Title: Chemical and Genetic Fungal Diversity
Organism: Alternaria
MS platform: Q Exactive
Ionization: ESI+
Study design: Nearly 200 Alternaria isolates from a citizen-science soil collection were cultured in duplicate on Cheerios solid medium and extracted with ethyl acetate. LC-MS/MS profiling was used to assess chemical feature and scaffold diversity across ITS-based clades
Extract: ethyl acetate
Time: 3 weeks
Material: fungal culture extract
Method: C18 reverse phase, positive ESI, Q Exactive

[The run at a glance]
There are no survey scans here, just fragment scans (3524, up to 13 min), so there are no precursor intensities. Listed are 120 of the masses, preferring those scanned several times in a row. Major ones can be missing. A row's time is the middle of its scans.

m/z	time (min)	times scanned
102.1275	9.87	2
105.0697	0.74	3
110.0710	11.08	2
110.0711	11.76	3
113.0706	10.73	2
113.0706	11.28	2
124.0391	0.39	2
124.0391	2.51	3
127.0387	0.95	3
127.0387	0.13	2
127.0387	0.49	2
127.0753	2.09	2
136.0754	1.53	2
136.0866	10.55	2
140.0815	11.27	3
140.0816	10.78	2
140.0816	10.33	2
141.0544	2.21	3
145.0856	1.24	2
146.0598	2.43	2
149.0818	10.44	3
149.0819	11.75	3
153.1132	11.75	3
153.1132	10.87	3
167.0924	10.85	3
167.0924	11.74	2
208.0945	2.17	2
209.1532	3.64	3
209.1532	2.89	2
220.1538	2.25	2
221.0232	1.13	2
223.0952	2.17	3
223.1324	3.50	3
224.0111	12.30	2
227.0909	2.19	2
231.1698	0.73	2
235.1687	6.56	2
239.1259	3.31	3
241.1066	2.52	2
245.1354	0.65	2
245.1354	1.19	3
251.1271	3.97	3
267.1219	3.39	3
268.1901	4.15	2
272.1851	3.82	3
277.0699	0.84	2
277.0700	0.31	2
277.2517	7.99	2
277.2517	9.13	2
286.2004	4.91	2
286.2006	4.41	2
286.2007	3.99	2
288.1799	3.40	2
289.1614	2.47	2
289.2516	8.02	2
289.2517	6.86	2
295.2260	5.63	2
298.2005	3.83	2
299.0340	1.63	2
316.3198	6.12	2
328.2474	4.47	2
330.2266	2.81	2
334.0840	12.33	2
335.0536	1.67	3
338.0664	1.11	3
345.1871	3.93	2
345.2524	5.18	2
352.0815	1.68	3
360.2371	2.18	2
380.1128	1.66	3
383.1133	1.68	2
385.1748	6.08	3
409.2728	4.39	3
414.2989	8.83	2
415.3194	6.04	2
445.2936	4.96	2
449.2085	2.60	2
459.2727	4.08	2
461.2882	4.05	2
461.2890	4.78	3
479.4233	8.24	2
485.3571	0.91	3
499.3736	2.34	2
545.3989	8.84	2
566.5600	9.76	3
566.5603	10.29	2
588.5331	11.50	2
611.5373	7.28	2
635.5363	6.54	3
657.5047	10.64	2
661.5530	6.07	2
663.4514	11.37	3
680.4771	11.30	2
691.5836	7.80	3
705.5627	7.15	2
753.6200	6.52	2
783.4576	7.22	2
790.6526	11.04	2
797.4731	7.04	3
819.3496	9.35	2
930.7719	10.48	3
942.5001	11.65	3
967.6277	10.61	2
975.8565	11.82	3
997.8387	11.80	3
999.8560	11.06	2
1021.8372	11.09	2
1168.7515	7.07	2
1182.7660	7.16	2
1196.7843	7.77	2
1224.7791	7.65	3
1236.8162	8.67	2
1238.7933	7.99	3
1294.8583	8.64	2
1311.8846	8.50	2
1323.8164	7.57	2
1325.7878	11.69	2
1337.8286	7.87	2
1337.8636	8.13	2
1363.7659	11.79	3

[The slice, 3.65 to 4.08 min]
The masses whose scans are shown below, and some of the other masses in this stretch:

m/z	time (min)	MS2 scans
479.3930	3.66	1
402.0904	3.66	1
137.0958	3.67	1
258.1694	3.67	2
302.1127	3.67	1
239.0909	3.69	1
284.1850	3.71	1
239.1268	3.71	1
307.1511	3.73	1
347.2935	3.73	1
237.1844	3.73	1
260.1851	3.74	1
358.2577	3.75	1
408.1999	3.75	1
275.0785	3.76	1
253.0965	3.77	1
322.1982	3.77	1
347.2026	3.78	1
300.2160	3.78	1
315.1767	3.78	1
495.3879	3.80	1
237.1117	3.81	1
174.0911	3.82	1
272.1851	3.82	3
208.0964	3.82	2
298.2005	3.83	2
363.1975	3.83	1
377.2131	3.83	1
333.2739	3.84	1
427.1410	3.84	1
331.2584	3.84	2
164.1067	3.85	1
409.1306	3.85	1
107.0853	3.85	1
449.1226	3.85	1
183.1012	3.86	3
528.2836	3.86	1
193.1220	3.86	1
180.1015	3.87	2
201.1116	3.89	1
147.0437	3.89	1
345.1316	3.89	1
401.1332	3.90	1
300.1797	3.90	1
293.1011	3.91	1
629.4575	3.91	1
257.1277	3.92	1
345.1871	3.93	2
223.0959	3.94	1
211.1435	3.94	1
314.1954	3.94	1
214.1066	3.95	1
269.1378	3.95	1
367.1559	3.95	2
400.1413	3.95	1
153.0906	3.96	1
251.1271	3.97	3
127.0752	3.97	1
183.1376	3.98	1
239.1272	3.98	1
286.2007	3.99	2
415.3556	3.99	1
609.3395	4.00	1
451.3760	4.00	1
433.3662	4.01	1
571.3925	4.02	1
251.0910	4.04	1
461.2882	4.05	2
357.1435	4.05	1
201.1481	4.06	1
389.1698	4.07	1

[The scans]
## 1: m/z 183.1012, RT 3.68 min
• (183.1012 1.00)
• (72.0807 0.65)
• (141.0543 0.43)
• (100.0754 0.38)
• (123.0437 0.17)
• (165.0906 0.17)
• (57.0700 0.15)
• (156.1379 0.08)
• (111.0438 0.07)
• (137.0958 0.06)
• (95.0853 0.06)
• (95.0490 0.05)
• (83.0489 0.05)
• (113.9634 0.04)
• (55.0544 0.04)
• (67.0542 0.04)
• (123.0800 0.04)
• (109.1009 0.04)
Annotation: Ion formula C10H15O3+; adduct and structure open.

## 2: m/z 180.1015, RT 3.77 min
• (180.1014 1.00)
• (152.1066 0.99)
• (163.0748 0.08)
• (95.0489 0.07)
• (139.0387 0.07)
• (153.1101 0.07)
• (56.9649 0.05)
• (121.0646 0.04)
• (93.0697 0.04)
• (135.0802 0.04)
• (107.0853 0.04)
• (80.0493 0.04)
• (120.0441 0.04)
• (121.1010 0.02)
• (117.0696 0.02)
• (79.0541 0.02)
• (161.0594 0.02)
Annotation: Ion formula C10H14NO2+; adduct and structure open.
Peak formulas, by exact mass:
  95.0489 C6H7O+ loss of C4H7NO
  121.0646 C8H9O+ loss of C2H5NO
  152.1066 C9H14NO+ loss of CO
  163.0748 C10H11O2+ loss of NH3
  180.1014 precursor

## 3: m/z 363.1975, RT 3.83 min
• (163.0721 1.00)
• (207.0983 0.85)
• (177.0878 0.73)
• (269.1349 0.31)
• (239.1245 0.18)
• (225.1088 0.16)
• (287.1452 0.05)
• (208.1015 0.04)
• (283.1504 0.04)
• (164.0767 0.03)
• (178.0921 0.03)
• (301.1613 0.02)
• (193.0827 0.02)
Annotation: C13H27N6O6+; most likely C13H26N6O6 as [M+H]+. No structure assigned. Likely class: Organonitrogen compounds.
Peak formulas, by exact mass:
  163.0721 C6H7N6+
  177.0878 C7H9N6+
  269.1349 C10H17N6O3+
  287.1452 C10H19N6O4+ loss of C3H8O2
Chance of each structure for C13H26N6O6 [M+H]+:
  COCN(CO)c1nc(N(CO)COC)nc(N(COC)COC)n1 (46%)
  COCN(COC)c1nc(N(CO)CO)nc(N(COC)COC)n1 (23%)
  something else (31%)

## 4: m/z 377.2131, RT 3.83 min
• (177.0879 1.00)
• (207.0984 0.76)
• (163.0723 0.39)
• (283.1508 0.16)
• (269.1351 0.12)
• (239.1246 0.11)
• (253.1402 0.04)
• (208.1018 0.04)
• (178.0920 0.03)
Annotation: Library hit: n1c(N(COC)COC)nc(N(CO)COC)nc1N(COC)COC; C14H28N6O6; [M+H]+.
Peak formulas, by exact mass:
  163.0723 C6H7N6+
  177.0879 C7H9N6+
  207.0984 C8H11N6O+
  283.1508 C11H19N6O3+

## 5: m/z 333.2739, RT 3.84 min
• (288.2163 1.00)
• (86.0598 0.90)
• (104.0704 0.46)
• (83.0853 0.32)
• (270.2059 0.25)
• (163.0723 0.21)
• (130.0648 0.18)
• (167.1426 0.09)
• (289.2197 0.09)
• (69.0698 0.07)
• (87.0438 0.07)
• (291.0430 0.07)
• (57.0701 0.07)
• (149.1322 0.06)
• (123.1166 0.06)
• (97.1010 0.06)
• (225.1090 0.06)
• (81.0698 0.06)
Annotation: Tentative composition C17H37N2O4+. Likely class: Carboxylic acids and derivatives.
Peak formulas, by exact mass:
  57.0701 C4H9+
  69.0698 C5H9+
  81.0698 C6H9+
  83.0853 C6H11+
  86.0598 C4H8NO+
  87.0438 C4H7O2+
  97.1010 C7H13+
  104.0704 C4H10NO2+
  130.0648 C9H8N+
  149.1322 C11H17+
  167.1426 C11H19O+
  270.2059 C15H28NO3+
  288.2163 C15H30NO4+ loss of C2H7N

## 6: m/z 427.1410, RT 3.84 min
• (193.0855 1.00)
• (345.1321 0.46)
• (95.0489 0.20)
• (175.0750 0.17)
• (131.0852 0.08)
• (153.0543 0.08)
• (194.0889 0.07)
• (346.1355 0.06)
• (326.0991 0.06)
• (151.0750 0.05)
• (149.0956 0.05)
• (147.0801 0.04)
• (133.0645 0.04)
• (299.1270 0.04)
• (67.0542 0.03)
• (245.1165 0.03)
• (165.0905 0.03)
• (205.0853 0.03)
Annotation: Tentative composition C20H27O8S+. This ion alone may not settle the call.
Peak formulas, by exact mass:
  95.0489 C6H7O+
  131.0852 C10H11+
  133.0645 C9H9O+
  147.0801 C10H11O+
  149.0956 C10H13O+
  151.0750 C9H11O2+
  153.0543 C8H9O3+
  175.0750 C11H11O2+
  193.0855 C11H13O3+
  299.1270 C18H19O4+
  345.1321 C19H21O6+

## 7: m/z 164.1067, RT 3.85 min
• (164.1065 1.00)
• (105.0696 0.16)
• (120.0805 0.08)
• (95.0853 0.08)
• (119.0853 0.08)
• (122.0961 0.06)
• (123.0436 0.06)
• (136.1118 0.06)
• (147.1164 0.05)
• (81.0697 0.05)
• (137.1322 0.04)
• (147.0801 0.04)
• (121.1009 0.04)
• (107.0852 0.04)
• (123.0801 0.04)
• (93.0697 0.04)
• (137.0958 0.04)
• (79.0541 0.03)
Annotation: Ion formula C10H14NO+; adduct and structure open.
Peak formulas, by exact mass:
  79.0541 C6H7+ loss of C4H7NO
  81.0697 C6H9+ loss of C4H5NO
  93.0697 C7H9+ loss of C3H5NO
  95.0853 C7H11+ loss of C3H3NO
  105.0696 C8H9+ loss of C2H5NO
  107.0852 C8H11+ loss of C2H3NO
  119.0853 C9H11+ loss of CH3NO
  120.0805 C8H10N+ loss of C2H4O
  122.0961 C8H12N+ loss of C2H2O
  123.0801 C8H11O+ loss of C2H3N
  136.1118 C9H14N+ loss of CO
  137.0958 C9H13O+ loss of HCN
  147.0801 C10H11O+ loss of NH3
  164.1065 precursor

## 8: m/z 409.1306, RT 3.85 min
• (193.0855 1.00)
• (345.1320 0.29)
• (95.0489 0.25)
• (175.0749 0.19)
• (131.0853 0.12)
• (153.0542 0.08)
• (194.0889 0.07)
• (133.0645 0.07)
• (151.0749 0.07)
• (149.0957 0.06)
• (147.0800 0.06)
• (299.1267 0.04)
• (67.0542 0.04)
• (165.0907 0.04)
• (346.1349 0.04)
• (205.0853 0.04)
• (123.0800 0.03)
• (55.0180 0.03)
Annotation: C20H25O7S+; most likely C20H24O7S as [M+H]+. No structure assigned.
Peak formulas, by exact mass:
  67.0542 C5H7+
  95.0489 C6H7O+
  131.0853 C10H11+
  133.0645 C9H9O+
  147.0800 C10H11O+
  149.0957 C10H13O+
  151.0749 C9H11O2+
  153.0542 C8H9O3+
  175.0749 C11H11O2+
  193.0855 C11H13O3+
  299.1267 C18H19O4+
  345.1320 C19H21O6+ loss of CH4OS

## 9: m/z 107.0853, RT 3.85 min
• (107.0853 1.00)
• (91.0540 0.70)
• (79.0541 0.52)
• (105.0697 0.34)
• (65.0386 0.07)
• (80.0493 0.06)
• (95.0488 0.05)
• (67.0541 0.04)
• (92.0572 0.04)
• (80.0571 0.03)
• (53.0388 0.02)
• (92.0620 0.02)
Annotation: Ion formula C8H11+; adduct and structure open.
Peak formulas, by exact mass:
  65.0386 C5H5+ loss of C3H6
  67.0541 C5H7+ loss of C3H4
  79.0541 C6H7+ loss of C2H4
  91.0540 C7H7+ loss of CH4
  107.0853 precursor

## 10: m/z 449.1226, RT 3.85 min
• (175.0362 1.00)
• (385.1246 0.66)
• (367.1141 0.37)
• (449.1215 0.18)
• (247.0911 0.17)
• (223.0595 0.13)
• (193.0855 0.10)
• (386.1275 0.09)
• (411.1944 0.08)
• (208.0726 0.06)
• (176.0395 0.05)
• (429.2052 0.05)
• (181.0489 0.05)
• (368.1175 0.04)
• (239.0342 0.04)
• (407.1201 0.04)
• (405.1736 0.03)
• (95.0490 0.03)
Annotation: Formula: undetermined. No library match.

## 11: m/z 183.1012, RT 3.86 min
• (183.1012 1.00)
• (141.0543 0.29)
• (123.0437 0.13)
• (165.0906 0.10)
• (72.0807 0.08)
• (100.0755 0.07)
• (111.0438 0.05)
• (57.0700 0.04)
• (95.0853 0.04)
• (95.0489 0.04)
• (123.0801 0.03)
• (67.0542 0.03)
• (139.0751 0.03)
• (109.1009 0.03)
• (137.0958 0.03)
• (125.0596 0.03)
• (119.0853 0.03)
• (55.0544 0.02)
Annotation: Ion formula C10H15O3+; adduct and structure open.
Peak formulas, by exact mass:
  55.0544 C4H7+
  57.0700 C4H9+
  67.0542 C5H7+
  95.0489 C6H7O+ loss of C4H8O2
  95.0853 C7H11+ loss of C3H4O3
  109.1009 C8H13+ loss of C2H2O3
  111.0438 C6H7O2+ loss of C4H8O
  119.0853 C9H11+ loss of CH2O2 + H2O
  123.0437 C7H7O2+ loss of C3H8O
  123.0801 C8H11O+ loss of C2H4O2
  125.0596 C7H9O2+ loss of C3H6O
  137.0958 C9H13O+ loss of CH2O2
  139.0751 C8H11O2+ loss of C2H4O
  141.0543 C7H9O3+ loss of C3H6
  165.0906 C10H13O2+ loss of H2O
  183.1012 precursor

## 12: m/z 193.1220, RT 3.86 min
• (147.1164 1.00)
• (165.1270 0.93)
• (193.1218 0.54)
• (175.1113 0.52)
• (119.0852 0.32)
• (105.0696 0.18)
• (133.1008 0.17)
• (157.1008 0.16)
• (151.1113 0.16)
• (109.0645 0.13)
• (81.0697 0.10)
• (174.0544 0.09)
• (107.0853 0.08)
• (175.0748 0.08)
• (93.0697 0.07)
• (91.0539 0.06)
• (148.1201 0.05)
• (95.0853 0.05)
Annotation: Ion formula C12H17O2+; adduct and structure open.
Peak formulas, by exact mass:
  81.0697 C6H9+
  91.0539 C7H7+
  93.0697 C7H9+
  95.0853 C7H11+ loss of C5H6O2
  105.0696 C8H9+ loss of C4H8O2
  107.0853 C8H11+ loss of C4H6O2
  109.0645 C7H9O+ loss of C5H8O
  119.0852 C9H11+ loss of C3H6O2
  133.1008 C10H13+ loss of C2H4O2
  147.1164 C11H15+ loss of CH2O2
  151.1113 C10H15O+ loss of C2H2O
  157.1008 C12H13+ loss of 2 H2O
  165.1270 C11H17O+ loss of CO
  175.1113 C12H15O+ loss of H2O
  193.1218 precursor

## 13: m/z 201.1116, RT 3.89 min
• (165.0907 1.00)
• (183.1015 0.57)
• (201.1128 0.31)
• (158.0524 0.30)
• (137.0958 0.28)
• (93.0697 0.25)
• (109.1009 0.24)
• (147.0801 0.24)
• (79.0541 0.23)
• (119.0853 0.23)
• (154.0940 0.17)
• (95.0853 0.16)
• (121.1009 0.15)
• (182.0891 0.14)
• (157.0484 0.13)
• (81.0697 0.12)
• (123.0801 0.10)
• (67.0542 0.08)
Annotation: Ion formula C10H17O4+; adduct and structure open.
Peak formulas, by exact mass:
  67.0542 C5H7+
  79.0541 C6H7+
  81.0697 C6H9+
  93.0697 C7H9+
  95.0853 C7H11+
  109.1009 C8H13+ loss of C2H4O4
  119.0853 C9H11+
  123.0801 C8H11O+ loss of C2H6O3
  137.0958 C9H13O+ loss of CH2O2 + H2O
  147.0801 C10H11O+ loss of 3 H2O
  157.0484 C7H9O4+ loss of C3H8
  165.0907 C10H13O2+ loss of 2 H2O
  183.1015 C10H15O3+ loss of H2O
  201.1128 precursor

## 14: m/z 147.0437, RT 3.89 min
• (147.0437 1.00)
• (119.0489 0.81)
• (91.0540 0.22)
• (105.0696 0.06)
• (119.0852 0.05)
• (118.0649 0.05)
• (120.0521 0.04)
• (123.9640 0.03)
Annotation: Ion formula C9H7O2+; adduct and structure open.
Peak formulas, by exact mass:
  91.0540 C7H7+ loss of C2O2
  119.0489 C8H7O+ loss of CO
  147.0437 precursor

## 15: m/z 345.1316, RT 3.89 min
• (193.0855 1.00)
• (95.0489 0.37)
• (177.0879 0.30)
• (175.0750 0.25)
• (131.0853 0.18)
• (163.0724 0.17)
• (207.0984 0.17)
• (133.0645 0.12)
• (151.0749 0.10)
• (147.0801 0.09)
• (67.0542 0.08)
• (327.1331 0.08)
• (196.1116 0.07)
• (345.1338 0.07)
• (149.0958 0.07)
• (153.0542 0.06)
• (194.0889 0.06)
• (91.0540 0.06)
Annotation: Ion formula C19H21O6+; adduct and structure open.
Peak formulas, by exact mass:
  67.0542 C5H7+
  91.0540 C7H7+
  95.0489 C6H7O+
  131.0853 C10H11+
  133.0645 C9H9O+
  147.0801 C10H11O+
  149.0958 C10H13O+
  151.0749 C9H11O2+
  153.0542 C8H9O3+
  175.0750 C11H11O2+
  193.0855 C11H13O3+
  345.1338 precursor

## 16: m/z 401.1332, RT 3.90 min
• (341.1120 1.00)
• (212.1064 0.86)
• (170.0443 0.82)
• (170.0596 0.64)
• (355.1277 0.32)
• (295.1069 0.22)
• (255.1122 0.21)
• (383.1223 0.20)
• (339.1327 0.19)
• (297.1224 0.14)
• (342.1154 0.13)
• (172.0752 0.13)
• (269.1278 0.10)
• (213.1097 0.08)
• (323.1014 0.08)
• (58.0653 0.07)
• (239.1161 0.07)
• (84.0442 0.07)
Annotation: C20H21N2O7+; most likely C20H20N2O7 as [M+H]+. No structure assigned.
Peak formulas, by exact mass:
  58.0653 C3H8N+
  84.0442 C4H6NO+
  170.0443 C7H8NO4+
  170.0596 C11H8NO+
  172.0752 C11H10NO+
  212.1064 C14H14NO+
  255.1122 C15H15N2O2+
  269.1278 C16H17N2O2+
  295.1069 C17H15N2O3+
  297.1224 C17H17N2O3+
  323.1014 C18H15N2O4+ loss of C2H6O3
  339.1327 C19H19N2O4+ loss of CH2O3
  341.1120 C18H17N2O5+ loss of C2H4O2
  355.1277 C19H19N2O5+ loss of CH2O2
  383.1223 C20H19N2O6+ loss of H2O
Chance of each structure for C20H20N2O7 [M+H]+:
  2-demethylsperadine F, CC(=O)C1(O)C(=O)N2C(C)(C)C3Cc4cccc5c4C4(OC1(O)C2(O)C34)C(=O)N5 (7%)
  Chrundudine H, CC1(O)OC23C(=O)OC45C(=O)Nc6cccc(c64)CC(C52)C(C)(C)N3C(=O)C1O (6%)
  something else (87%)

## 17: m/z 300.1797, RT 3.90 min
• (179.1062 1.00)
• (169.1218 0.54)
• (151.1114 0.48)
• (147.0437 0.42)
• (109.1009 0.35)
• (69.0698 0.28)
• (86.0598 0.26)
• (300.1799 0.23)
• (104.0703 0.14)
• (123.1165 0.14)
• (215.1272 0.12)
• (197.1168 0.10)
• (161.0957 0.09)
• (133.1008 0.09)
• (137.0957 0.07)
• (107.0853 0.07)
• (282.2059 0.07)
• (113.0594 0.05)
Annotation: Ion formula C15H26NO5+; adduct and structure open.
Peak formulas, by exact mass:
  69.0698 C5H9+
  86.0598 C4H8NO+
  104.0703 C4H10NO2+
  107.0853 C8H11+
  109.1009 C8H13+
  113.0594 C6H9O2+
  133.1008 C10H13+
  137.0957 C9H13O+
  147.0437 C9H7O2+
  151.1114 C10H15O+
  161.0957 C11H13O+
  169.1218 C10H17O2+
  179.1062 C11H15O2+
  197.1168 C11H17O3+
  215.1272 C11H19O4+ loss of C4H7NO
  300.1799 precursor

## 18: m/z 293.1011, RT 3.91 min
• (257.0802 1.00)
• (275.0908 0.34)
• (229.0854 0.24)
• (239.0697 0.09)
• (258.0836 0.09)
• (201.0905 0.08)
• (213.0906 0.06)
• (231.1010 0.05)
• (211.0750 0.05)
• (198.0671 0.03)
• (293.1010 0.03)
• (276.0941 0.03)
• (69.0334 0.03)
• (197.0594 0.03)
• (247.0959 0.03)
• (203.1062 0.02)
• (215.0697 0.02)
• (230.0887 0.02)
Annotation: [M+H]+ of Altenuene (C15H16O6); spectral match. C1(=O)OC2(C)CC(O)C(O)C=C2c2cc(OC)cc(O)c21. Compound class: Benzopyrans.
Peak formulas, by exact mass:
  69.0334 C4H5O+
  197.0594 C13H9O2+
  201.0905 C13H13O2+ loss of C2H4O4
  203.1062 C13H15O2+ loss of C2H2O4
  211.0750 C14H11O2+
  213.0906 C14H13O2+ loss of CH4O4
  215.0697 C13H11O3+ loss of C2H6O3
  229.0854 C14H13O3+ loss of CH2O2 + H2O
  231.1010 C14H15O3+ loss of CH2O3
  239.0697 C15H11O3+ loss of 3 H2O
  257.0802 C15H13O4+ loss of 2 H2O
  275.0908 C15H15O5+ loss of H2O
  293.1010 precursor

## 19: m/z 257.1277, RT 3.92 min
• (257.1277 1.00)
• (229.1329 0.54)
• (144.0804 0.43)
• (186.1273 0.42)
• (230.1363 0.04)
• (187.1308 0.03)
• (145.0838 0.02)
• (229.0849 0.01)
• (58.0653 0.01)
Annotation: Ion formula C15H17N2O2+; adduct and structure open.
Peak formulas, by exact mass:
  144.0804 C10H10N+
  186.1273 C13H16N+ loss of C2HNO2
  229.1329 C14H17N2O+ loss of CO
  257.1277 precursor

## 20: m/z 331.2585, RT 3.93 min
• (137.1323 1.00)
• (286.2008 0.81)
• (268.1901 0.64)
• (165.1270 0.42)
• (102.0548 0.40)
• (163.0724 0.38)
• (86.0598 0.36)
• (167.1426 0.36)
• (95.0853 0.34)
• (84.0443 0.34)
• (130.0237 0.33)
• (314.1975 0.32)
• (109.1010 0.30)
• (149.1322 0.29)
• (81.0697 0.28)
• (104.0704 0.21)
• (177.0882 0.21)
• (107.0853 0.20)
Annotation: Mass differences fit C2H7N to 286.2008. Low-mass fragments fit 167.1426 C11H19O+, 165.1270 C11H17O+, 149.1322 C11H17+, 137.1323 C10H17+, 109.1010 C8H13+, 107.0853 C8H11+, 104.0704 C4H10NO2+, 102.0548 C4H8NO2+, 95.0853 C7H11+, 86.0598 C4H8NO+, 84.0443 C4H6NO+, 81.0697 C6H9+. Ranked ion formulas (unconfirmed): C17H35N2O4+, score 0.21. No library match.

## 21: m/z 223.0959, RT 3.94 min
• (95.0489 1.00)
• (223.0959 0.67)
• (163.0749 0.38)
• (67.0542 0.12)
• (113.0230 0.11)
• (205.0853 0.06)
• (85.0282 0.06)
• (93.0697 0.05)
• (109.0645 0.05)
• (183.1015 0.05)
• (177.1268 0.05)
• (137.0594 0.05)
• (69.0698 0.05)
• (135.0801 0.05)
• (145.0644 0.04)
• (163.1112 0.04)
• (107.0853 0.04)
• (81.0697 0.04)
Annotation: Ion formula C12H15O4+; adduct and structure open.
Peak formulas, by exact mass:
  67.0542 C5H7+
  69.0698 C5H9+
  85.0282 C4H5O2+
  93.0697 C7H9+
  95.0489 C6H7O+
  107.0853 C8H11+
  109.0645 C7H9O+
  113.0230 C5H5O3+
  135.0801 C9H11O+ loss of C3H4O3
  137.0594 C8H9O2+ loss of C4H6O2
  145.0644 C10H9O+ loss of C2H6O3
  163.0749 C10H11O2+ loss of C2H4O2
  205.0853 C12H13O3+ loss of H2O
  223.0959 precursor

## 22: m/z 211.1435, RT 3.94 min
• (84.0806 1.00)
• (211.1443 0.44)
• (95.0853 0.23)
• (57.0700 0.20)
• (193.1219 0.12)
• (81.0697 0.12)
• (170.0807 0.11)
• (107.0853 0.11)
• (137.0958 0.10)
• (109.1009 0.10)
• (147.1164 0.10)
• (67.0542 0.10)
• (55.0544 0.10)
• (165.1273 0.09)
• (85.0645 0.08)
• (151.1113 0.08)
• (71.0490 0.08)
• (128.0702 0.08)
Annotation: Ion formula C11H19N2O2+; adduct and structure open.
Peak formulas, by exact mass:
  55.0544 C4H7+
  57.0700 C4H9+
  67.0542 C5H7+
  71.0490 C4H7O+
  81.0697 C6H9+
  84.0806 C5H10N+
  85.0645 C5H9O+
  95.0853 C7H11+
  107.0853 C8H11+
  109.1009 C8H13+
  128.0702 C6H10NO2+ loss of C5H9N
  137.0958 C9H13O+ loss of C2H6N2O
  151.1113 C10H15O+ loss of CH4N2O
  211.1443 precursor

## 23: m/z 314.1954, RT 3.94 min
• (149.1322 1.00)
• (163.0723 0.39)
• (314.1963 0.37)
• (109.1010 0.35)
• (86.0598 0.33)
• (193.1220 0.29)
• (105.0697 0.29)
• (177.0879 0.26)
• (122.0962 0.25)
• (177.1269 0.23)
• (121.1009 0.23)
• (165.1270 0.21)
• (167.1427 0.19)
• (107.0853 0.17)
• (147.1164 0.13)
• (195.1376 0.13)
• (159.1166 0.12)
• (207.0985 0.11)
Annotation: Ion formula C16H28NO5+; adduct and structure open.
Peak formulas, by exact mass:
  86.0598 C4H8NO+
  105.0697 C8H9+
  107.0853 C8H11+
  109.1010 C8H13+
  122.0962 C8H12N+
  147.1164 C11H15+
  149.1322 C11H17+
  159.1166 C12H15+
  165.1270 C11H17O+
  167.1427 C11H19O+
  177.1269 C12H17O+
  193.1220 C12H17O2+
  195.1376 C12H19O2+
  314.1963 precursor

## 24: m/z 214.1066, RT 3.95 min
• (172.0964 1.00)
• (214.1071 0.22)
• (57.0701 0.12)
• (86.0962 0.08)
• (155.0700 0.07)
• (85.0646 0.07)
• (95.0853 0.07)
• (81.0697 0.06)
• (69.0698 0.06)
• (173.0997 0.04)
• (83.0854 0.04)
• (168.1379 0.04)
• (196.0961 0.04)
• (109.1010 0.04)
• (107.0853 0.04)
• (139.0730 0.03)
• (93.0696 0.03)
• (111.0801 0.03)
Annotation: Ion formula C10H16NO4+; adduct and structure open.
Peak formulas, by exact mass:
  57.0701 C4H9+
  69.0698 C5H9+
  81.0697 C6H9+
  83.0854 C6H11+
  85.0646 C5H9O+
  86.0962 C5H12N+
  95.0853 C7H11+
  155.0700 C8H11O3+ loss of C2H5NO
  172.0964 C8H14NO3+ loss of C2H2O
  196.0961 C10H14NO3+ loss of H2O
  214.1071 precursor

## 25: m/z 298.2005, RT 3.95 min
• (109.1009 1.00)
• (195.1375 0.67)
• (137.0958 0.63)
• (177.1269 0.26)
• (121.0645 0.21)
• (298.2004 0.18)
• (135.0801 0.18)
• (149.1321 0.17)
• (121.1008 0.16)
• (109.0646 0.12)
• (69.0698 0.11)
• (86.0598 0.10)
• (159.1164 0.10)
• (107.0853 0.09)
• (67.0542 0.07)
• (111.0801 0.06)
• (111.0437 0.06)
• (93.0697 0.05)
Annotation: Ion formula C16H28NO4+; adduct and structure open.
Peak formulas, by exact mass:
  67.0542 C5H7+
  69.0698 C5H9+
  86.0598 C4H8NO+
  93.0697 C7H9+
  107.0853 C8H11+
  109.0646 C7H9O+
  109.1009 C8H13+
  111.0437 C6H7O2+
  111.0801 C7H11O+
  121.0645 C8H9O+
  135.0801 C9H11O+
  137.0958 C9H13O+
  149.1321 C11H17+
  159.1164 C12H15+
  177.1269 C12H17O+
  195.1375 C12H19O2+
  298.2004 precursor

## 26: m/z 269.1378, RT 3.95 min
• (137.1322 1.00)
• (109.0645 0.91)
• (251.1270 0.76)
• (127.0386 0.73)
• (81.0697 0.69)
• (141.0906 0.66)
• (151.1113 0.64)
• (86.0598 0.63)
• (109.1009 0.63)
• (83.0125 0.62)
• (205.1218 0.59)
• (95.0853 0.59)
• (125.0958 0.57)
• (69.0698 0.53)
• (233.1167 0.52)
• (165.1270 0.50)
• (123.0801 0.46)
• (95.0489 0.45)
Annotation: Ion formula C14H21O5+; adduct and structure open.
Peak formulas, by exact mass:
  69.0698 C5H9+
  81.0697 C6H9+
  83.0125 C4H3O2+
  95.0489 C6H7O+
  95.0853 C7H11+
  109.0645 C7H9O+
  109.1009 C8H13+
  123.0801 C8H11O+
  125.0958 C8H13O+
  127.0386 C6H7O3+
  137.1322 C10H17+
  141.0906 C8H13O2+
  151.1113 C10H15O+
  165.1270 C11H17O+
  205.1218 C13H17O2+ loss of CH2O2 + H2O
  233.1167 C14H17O3+ loss of 2 H2O
  251.1270 C14H19O4+ loss of H2O

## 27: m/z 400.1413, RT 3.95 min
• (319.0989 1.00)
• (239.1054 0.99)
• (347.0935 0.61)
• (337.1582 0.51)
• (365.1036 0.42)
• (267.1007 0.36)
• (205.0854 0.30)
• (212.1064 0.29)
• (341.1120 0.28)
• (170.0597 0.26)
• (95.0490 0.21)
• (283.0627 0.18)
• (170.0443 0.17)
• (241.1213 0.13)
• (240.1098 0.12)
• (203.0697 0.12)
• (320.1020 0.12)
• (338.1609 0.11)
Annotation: Ion formula C18H26NO7S+; adduct and structure open.
Peak formulas, by exact mass:
  95.0490 C6H7O+
  170.0443 C7H8NO4+
  170.0597 C11H8NO+
  203.0697 C12H11O3+
  205.0854 C12H13O3+
  212.1064 C14H14NO+
  239.1054 C16H15O2+
  241.1213 C16H17O2+
  267.1007 C17H15O3+
  283.0627 C13H15O5S+
  319.0989 C17H19O4S+
  347.0935 C18H19O5S+ loss of 2 H2O + NH3
  365.1036 C18H21O6S+ loss of H2O + NH3

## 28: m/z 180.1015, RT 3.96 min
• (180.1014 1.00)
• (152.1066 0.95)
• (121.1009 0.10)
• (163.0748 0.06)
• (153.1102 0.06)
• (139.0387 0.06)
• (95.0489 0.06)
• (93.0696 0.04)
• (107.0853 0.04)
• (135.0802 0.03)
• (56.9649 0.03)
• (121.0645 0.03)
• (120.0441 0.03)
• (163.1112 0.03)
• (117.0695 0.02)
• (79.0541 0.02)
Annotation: Ion formula C10H14NO2+; adduct and structure open.
Peak formulas, by exact mass:
  93.0696 C7H9+ loss of C3H5NO2
  95.0489 C6H7O+ loss of C4H7NO
  152.1066 C9H14NO+ loss of CO
  163.0748 C10H11O2+ loss of NH3
  180.1014 precursor

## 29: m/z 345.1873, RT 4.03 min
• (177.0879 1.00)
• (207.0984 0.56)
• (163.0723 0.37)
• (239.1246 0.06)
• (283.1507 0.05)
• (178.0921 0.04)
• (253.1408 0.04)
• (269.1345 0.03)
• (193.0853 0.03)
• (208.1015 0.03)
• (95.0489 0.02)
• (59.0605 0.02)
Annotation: Tentative composition C13H25N6O5+. This ion alone may not settle the call.
Peak formulas, by exact mass:
  163.0723 C6H7N6+
  177.0879 C7H9N6+
  239.1246 C9H15N6O2+
  253.1408 C10H17N6O2+ loss of C3H8O3
  283.1507 C11H19N6O3+ loss of C2H6O2

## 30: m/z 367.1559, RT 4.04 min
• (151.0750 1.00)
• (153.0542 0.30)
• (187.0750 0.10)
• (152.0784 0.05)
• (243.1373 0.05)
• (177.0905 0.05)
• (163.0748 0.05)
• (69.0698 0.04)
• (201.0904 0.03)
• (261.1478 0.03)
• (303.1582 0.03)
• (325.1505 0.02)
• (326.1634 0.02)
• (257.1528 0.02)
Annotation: Ranked ion formulas (unconfirmed): C19H27O5S+, score 0.60. If C19H27O5S+: peaks explained: 243.1373 C16H19O2+, 187.0750 C12H11O2+, 177.0905 C11H13O2+, 163.0748 C10H11O2+, 153.0542 C8H9O3+, 151.0750 C9H11O2+. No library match.

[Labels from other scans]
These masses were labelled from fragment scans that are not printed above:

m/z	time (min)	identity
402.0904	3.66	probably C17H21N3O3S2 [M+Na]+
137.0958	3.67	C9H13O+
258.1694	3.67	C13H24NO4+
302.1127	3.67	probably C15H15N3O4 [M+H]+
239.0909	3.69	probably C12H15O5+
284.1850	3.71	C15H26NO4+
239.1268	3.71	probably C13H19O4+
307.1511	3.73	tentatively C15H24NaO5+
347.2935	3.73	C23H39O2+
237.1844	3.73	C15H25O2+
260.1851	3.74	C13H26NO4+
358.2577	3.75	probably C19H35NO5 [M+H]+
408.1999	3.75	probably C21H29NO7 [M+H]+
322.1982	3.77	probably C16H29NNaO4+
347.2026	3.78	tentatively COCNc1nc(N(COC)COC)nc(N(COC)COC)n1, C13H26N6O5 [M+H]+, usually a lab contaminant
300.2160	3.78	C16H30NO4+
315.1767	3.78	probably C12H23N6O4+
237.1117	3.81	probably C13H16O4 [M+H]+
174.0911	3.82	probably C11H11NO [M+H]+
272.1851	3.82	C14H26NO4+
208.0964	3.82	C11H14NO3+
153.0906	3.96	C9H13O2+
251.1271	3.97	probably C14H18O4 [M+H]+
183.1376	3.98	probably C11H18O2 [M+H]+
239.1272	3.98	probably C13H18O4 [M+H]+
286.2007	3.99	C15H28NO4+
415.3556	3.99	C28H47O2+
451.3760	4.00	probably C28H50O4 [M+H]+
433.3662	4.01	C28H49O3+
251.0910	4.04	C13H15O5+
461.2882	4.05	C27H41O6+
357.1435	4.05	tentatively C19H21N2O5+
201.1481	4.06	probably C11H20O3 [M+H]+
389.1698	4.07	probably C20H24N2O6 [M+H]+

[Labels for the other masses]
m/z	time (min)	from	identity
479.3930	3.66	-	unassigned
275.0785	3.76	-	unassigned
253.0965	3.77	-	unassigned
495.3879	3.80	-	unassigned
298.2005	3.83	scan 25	C16H28NO4+
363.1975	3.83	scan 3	probably C13H26N6O6 [M+H]+
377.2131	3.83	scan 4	putatively COCN(CO)c1nc(N(COC)COC)nc(N(COC)COC)n1, C14H28N6O6 [M+H]+, usually a lab contaminant
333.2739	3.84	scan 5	tentatively C17H37N2O4+
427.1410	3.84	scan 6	tentatively C20H27O8S+
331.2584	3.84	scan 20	unassigned
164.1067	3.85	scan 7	C10H14NO+
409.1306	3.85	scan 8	probably C20H24O7S [M+H]+
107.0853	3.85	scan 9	C8H11+
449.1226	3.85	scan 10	unassigned
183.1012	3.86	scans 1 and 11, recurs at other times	probably C10H15O3+ (perhaps background, or a peak's tail)
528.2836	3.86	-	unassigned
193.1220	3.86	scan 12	C12H17O2+
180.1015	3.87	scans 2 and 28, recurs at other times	C10H14NO2+ (perhaps background, or a peak's tail)
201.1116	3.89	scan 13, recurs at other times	C10H17O4+ (perhaps background, or a peak's tail)
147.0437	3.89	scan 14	C9H7O2+
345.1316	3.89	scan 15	C19H21O6+
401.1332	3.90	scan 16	probably C20H20N2O7 [M+H]+
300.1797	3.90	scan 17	C15H26NO5+
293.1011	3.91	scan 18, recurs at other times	putatively Altenuene, C15H16O6 [M+H]+ (perhaps background, or a peak's tail)
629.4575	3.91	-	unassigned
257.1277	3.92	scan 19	C15H17N2O2+
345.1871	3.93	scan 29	tentatively C13H25N6O5+
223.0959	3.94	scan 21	C12H15O4+
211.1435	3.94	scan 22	C11H19N2O2+
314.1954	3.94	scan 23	C16H28NO5+
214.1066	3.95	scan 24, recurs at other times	C10H16NO4+ (perhaps background, or a peak's tail)
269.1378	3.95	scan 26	C14H21O5+
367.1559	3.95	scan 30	unassigned
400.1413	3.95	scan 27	C18H26NO7S+
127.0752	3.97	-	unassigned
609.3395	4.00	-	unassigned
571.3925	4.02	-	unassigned